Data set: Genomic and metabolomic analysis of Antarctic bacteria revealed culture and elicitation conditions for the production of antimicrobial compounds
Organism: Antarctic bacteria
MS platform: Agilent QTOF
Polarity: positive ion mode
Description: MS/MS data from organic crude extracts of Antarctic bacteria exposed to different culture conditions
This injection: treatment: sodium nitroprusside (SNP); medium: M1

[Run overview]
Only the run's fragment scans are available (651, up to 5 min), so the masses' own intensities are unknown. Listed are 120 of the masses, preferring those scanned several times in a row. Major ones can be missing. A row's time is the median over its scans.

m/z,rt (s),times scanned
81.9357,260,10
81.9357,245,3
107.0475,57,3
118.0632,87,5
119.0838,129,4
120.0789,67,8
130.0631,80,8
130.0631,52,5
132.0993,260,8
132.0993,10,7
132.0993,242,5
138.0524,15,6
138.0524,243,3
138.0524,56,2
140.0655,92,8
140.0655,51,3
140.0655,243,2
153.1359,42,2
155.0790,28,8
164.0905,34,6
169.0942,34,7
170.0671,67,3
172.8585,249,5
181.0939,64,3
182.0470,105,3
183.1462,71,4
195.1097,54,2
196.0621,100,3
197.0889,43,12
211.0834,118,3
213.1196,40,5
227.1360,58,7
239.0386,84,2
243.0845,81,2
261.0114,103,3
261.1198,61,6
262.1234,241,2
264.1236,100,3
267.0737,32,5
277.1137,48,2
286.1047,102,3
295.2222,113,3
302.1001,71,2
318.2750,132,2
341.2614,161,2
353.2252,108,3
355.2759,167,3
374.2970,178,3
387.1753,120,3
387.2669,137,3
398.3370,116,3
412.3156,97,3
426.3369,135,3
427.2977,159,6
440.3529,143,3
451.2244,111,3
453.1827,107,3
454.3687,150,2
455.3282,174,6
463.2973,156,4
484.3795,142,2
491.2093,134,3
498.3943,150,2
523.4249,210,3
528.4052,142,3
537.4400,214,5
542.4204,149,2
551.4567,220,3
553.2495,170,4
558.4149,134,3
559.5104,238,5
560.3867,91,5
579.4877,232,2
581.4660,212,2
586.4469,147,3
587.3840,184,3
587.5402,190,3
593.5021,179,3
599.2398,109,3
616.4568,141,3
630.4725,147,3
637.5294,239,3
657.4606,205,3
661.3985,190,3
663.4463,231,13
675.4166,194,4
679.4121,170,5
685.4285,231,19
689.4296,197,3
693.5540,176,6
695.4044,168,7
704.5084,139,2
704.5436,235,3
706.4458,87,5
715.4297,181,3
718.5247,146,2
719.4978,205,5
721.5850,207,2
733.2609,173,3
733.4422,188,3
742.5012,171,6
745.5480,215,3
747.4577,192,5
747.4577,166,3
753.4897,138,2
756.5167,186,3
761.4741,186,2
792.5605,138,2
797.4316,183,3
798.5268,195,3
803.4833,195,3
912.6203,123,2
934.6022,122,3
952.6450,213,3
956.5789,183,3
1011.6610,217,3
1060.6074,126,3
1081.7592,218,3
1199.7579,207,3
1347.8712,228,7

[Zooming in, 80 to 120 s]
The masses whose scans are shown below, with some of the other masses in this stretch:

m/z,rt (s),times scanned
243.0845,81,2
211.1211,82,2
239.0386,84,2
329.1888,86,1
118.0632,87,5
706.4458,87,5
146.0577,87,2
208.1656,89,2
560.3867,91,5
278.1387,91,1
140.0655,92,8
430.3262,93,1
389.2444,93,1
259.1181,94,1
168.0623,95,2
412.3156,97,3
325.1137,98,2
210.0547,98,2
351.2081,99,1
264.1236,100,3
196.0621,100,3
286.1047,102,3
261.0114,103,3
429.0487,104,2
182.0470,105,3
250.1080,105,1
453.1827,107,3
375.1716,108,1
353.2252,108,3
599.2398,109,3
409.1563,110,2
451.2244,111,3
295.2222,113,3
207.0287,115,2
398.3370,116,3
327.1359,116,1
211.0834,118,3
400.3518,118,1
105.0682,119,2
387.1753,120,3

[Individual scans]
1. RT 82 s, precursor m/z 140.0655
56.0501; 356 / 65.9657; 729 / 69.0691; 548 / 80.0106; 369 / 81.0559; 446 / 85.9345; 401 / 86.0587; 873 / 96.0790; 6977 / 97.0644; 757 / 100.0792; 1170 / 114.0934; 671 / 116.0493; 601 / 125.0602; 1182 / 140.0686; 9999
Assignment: Low-mass fragments fit 86.0587 C4H8NO+, 69.0691 C5H9+.

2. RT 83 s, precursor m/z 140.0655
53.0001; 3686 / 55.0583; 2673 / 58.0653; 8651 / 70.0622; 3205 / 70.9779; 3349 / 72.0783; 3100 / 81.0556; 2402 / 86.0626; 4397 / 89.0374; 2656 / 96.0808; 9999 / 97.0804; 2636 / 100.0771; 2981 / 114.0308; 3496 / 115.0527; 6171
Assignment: No confident match or formula.

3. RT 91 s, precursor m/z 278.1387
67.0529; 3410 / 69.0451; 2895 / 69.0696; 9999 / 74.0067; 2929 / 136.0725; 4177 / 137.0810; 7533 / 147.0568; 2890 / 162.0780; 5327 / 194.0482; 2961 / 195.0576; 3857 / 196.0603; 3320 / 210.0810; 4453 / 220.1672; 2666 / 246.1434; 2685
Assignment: Low-mass fragments fit 69.0696 C5H9+, 69.0451 C3H5N2+.

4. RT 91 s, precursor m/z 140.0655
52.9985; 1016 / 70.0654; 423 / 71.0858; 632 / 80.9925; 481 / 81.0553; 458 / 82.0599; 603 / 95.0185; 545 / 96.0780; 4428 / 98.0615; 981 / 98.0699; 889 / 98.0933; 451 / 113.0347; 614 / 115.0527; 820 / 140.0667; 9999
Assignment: Losses from the precursor: C3H9N to 80.9925.

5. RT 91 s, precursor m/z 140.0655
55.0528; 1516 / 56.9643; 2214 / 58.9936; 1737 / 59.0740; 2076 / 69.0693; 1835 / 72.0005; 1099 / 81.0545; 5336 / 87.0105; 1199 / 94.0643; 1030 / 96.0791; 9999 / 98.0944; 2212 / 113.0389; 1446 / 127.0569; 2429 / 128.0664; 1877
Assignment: Low-mass fragments fit 69.0693 C5H9+, 55.0528 C4H7+.

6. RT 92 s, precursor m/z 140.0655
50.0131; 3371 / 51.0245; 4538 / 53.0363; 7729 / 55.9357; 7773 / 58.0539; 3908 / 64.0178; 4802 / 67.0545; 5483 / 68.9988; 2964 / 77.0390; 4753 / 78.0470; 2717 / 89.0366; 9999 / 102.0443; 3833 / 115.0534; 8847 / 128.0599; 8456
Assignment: Low-mass fragments fit 67.0545 C5H7+.

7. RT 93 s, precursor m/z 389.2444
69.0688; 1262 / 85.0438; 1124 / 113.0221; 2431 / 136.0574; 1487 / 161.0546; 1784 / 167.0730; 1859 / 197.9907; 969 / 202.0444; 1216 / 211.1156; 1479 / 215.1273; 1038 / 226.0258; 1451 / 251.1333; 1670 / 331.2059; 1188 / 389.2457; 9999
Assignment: Low-mass fragments fit 69.0688 C5H9+.

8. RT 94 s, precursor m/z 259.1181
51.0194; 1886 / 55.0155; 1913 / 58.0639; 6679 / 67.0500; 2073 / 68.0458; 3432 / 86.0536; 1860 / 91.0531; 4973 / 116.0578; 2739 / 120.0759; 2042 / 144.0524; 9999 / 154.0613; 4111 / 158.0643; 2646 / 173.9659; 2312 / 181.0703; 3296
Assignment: Losses from the precursor: C6H6 to 181.0703. Low-mass fragments fit 58.0639 C3H8N+.

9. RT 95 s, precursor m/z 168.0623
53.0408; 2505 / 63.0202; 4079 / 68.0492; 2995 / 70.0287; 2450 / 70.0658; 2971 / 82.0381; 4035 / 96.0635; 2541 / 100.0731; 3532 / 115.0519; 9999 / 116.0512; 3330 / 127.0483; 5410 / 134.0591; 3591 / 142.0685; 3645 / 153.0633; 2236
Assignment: Best ion formula, uncertain: C6H11NNaO3+. A better scan would help confirm this. Some main peaks are unassigned, so the spectrum may be mixed.

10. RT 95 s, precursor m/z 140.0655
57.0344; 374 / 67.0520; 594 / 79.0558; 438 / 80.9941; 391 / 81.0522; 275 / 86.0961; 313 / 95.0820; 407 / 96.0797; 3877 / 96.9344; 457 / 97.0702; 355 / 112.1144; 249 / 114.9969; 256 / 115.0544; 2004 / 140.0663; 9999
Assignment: No annotation.

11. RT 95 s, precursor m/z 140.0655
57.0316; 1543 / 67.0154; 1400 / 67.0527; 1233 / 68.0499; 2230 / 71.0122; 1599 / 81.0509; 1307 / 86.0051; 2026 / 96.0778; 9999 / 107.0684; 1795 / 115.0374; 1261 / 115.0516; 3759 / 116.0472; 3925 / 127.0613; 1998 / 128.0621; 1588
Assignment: Low-mass fragments fit 107.0684 C4H11O3+.

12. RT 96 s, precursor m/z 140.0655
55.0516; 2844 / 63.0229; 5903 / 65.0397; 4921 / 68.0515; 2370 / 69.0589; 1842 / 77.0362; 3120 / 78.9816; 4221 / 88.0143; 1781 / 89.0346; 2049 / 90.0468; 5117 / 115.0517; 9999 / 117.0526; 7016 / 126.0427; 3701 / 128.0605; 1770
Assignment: Low-mass fragments fit 65.0397 C5H5+.

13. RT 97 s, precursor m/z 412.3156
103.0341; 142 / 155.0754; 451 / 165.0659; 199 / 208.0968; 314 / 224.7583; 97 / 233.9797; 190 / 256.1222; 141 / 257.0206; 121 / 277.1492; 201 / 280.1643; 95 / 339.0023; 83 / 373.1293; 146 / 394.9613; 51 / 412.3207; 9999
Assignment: Best ion formula, uncertain: C27H42NO2+. A better scan would help confirm this.

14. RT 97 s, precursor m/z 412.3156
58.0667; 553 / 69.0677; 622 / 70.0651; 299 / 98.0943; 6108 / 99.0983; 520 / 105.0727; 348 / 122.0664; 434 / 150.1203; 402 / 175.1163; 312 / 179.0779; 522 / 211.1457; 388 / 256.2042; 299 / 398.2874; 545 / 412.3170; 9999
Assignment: Best ion formula, uncertain: C27H42NO2+. A better scan would help confirm this.

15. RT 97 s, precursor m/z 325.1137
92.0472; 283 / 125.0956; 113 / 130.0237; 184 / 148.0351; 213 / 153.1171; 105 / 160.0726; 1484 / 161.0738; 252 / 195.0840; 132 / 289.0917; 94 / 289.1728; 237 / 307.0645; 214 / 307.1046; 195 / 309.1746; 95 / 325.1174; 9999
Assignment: Best ion formula, uncertain: C18H17N2O4+. A better scan would help confirm this.

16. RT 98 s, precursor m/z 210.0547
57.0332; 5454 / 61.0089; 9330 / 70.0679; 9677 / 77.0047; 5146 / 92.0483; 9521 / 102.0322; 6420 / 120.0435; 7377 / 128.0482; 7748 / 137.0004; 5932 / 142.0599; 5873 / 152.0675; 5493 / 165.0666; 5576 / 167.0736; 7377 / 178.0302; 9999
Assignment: Low-mass fragments fit 57.0332 C3H5O+.

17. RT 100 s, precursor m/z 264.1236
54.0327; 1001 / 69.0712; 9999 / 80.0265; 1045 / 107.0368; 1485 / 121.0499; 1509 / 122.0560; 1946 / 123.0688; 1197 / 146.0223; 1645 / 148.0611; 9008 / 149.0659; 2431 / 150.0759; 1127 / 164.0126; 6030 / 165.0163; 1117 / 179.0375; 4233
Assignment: Low-mass fragments fit 69.0712 C5H9+, 54.0327 C3H4N+.

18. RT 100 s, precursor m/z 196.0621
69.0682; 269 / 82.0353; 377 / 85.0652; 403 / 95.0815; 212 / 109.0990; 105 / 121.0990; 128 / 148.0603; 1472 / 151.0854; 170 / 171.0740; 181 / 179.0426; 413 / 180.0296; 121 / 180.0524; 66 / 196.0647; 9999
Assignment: Losses from the precursor: CH4S to 148.0603. Low-mass fragments fit 69.0682 C5H9+. Tentative formulas, best first: C6H14NO4S+ 0.09.

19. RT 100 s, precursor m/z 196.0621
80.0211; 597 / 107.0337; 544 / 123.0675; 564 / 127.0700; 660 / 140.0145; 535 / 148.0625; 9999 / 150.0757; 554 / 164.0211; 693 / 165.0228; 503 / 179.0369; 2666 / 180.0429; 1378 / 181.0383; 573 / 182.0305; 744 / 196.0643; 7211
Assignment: Losses from the precursor: NH3 to 179.0369. Tentative formulas, best first: C9H11ClN3+ 0.51. The first would be C9H10ClN3 as [M+H]+.

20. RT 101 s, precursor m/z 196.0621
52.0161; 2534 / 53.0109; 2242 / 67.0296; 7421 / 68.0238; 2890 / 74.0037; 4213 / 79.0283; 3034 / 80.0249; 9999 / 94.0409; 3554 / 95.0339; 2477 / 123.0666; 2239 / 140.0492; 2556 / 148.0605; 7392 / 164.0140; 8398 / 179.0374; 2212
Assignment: Tentative formulas, best first: C9H11ClN3+ 0.61. The first would be C9H10ClN3 as [M+H]+. If C9H11ClN3+: fragment formulas: 179.0374 C9H8ClN2+, 79.0283 C4H3N2+, 67.0296 C3H3N2+.

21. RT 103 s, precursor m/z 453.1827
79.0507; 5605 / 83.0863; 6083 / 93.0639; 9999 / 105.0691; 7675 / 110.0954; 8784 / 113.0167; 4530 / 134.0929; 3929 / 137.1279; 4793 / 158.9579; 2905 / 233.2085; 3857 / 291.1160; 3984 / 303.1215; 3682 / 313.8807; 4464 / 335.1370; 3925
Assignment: Low-mass fragments fit 83.0863 C6H11+. Tentative formulas, best first: C25H29N2O4S+ 0.11.

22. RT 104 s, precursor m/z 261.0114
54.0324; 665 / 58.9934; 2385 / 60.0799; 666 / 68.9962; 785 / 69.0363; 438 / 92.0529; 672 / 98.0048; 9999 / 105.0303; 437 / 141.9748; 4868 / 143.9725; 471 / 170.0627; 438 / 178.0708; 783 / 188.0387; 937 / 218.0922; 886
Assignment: Low-mass fragments fit 60.0799 C3H10N+, 54.0324 C3H4N+.

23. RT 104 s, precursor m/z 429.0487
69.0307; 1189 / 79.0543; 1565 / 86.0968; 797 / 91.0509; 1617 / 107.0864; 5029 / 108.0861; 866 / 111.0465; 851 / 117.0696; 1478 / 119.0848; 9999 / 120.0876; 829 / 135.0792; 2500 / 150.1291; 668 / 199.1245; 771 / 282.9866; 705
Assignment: Low-mass fragments fit 117.0696 C9H9+, 107.0864 C8H11+, 86.0968 C5H12N+, 79.0543 C6H7+.

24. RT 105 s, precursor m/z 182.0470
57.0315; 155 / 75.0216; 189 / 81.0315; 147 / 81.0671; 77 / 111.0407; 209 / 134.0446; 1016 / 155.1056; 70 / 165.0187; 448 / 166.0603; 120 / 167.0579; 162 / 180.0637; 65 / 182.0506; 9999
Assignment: Tentatively 6-Methylthioguanine, CSc1nc(N)nc2[nH]cnc12 (C6H7N5S, [M+H]+). A better scan would help confirm this.
Fragment ions: 134.0446 C5H4N5+ (loss of CH4S); 182.0506 C6H8N5S+ precursor
Chance of each structure for C6H7N5S [M+H]+: 6-Methylthioguanine, CSc1nc(N)nc2[nH]cnc12: 0.67; 2-methylsulfanyl-7H-purin-6-amine, CSc1nc(N)c2[nH]cnc2n1: 0.09; none of these: 0.24

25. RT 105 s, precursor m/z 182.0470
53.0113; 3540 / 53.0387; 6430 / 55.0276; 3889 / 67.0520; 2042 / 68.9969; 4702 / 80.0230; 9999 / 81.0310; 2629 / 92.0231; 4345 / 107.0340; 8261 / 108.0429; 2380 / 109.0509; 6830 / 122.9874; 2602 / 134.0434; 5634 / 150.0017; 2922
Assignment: Ion C6H8N5S+, likely [M+H]+ of C6H7N5S; structure open. A better scan would help confirm this.
Fragment ions: 55.0276 C2H3N2+ (loss of C4H5N3S); 80.0230 C3H2N3+ (loss of C3H6N2S); 92.0231 C4H2N3+ (loss of C2H6N2S); 107.0340 C4H3N4+ (loss of C2H5NS); 109.0509 C4H5N4+ (loss of C2H3NS)
Chance of each structure for C6H7N5S [M+H]+: 6-Methylthioguanine, CSc1nc(N)nc2[nH]cnc12: 0.13; 2-methylsulfanyl-7H-purin-6-amine, CSc1nc(N)c2[nH]cnc2n1: 0.10; none of these: 0.77

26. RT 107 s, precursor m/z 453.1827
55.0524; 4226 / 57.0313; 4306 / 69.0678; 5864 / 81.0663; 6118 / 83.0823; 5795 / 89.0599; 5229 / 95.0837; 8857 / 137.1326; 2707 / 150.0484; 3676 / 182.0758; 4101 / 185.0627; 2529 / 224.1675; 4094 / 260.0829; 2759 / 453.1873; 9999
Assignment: Low-mass fragments fit 137.1326 C10H17+, 89.0599 C4H9O2+. Commonly read as 89.0599 (polyethylene glycol unit), though other structures fit.

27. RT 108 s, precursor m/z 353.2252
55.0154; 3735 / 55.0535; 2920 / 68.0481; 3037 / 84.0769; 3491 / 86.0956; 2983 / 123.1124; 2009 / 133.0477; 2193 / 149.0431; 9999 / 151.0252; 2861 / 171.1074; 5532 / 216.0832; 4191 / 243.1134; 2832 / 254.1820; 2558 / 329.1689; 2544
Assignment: Low-mass fragments fit 86.0956 C5H12N+, 55.0535 C4H7+. Commonly read as 86.0956 (leucine or isoleucine immonium), though other structures fit.

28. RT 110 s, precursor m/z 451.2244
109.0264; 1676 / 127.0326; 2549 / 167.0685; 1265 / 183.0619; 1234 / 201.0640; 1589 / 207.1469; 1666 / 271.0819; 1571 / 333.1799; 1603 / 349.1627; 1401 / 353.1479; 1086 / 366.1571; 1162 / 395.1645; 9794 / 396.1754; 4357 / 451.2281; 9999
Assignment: Ion C22H36NaO8+, likely [M+Na]+ of C22H36O8; structure open. This ion alone may not settle the call.
Fragment ions: 183.0619 C7H12NaO4+; 271.0819 C12H15O7+ (loss of C10H21NaO); 395.1645 C18H28NaO8+ (loss of C4H8); 451.2281 C22H36NaO8+ precursor

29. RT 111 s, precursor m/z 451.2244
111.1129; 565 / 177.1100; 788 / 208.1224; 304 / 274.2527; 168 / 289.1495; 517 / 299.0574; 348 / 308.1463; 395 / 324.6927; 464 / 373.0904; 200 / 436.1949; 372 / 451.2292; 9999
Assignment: Best ion formula, uncertain: C22H36NaO8+. This ion alone may not settle the call.

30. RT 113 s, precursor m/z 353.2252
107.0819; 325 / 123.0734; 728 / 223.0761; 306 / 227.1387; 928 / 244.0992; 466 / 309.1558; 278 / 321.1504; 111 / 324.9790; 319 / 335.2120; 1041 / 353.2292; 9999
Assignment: Best ion formula, uncertain: C18H34NaO5+. A better scan would help confirm this.

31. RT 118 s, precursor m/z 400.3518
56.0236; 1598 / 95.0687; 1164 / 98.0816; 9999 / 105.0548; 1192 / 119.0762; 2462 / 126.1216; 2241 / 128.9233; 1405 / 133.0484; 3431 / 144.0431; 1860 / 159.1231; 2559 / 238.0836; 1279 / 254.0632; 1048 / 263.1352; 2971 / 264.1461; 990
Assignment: Best ion formula, uncertain: C27H46NO+. A better scan would help confirm this.

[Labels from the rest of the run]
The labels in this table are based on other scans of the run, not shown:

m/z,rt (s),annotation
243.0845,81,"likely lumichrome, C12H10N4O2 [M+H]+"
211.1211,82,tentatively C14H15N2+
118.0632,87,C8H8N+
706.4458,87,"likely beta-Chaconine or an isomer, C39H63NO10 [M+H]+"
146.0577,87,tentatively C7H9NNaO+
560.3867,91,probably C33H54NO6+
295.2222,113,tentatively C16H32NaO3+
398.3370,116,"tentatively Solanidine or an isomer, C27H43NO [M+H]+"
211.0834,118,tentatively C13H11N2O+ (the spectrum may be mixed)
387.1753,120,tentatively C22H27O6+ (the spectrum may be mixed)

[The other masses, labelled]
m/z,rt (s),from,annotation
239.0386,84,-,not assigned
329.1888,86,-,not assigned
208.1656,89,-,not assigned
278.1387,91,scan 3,not assigned
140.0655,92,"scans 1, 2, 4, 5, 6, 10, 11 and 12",not assigned
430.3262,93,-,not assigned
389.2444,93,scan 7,not assigned
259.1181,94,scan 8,not assigned
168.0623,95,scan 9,tentatively C6H11NNaO3+ (the spectrum may be mixed)
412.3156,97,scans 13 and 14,tentatively C27H42NO2+
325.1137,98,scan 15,tentatively C18H17N2O4+
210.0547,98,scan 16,not assigned
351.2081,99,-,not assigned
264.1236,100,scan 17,not assigned
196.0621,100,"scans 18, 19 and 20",not assigned
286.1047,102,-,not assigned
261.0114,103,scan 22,not assigned
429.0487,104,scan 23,not assigned
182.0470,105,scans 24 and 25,"tentatively 6-Methylthioguanine, C6H7N5S [M+H]+"
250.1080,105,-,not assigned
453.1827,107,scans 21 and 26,not assigned
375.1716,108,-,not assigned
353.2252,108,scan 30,tentatively C18H34NaO5+
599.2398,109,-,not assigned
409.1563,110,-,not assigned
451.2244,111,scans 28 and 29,probably C22H36O8 [M+Na]+
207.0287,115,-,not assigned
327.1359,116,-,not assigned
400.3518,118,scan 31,tentatively C27H46NO+
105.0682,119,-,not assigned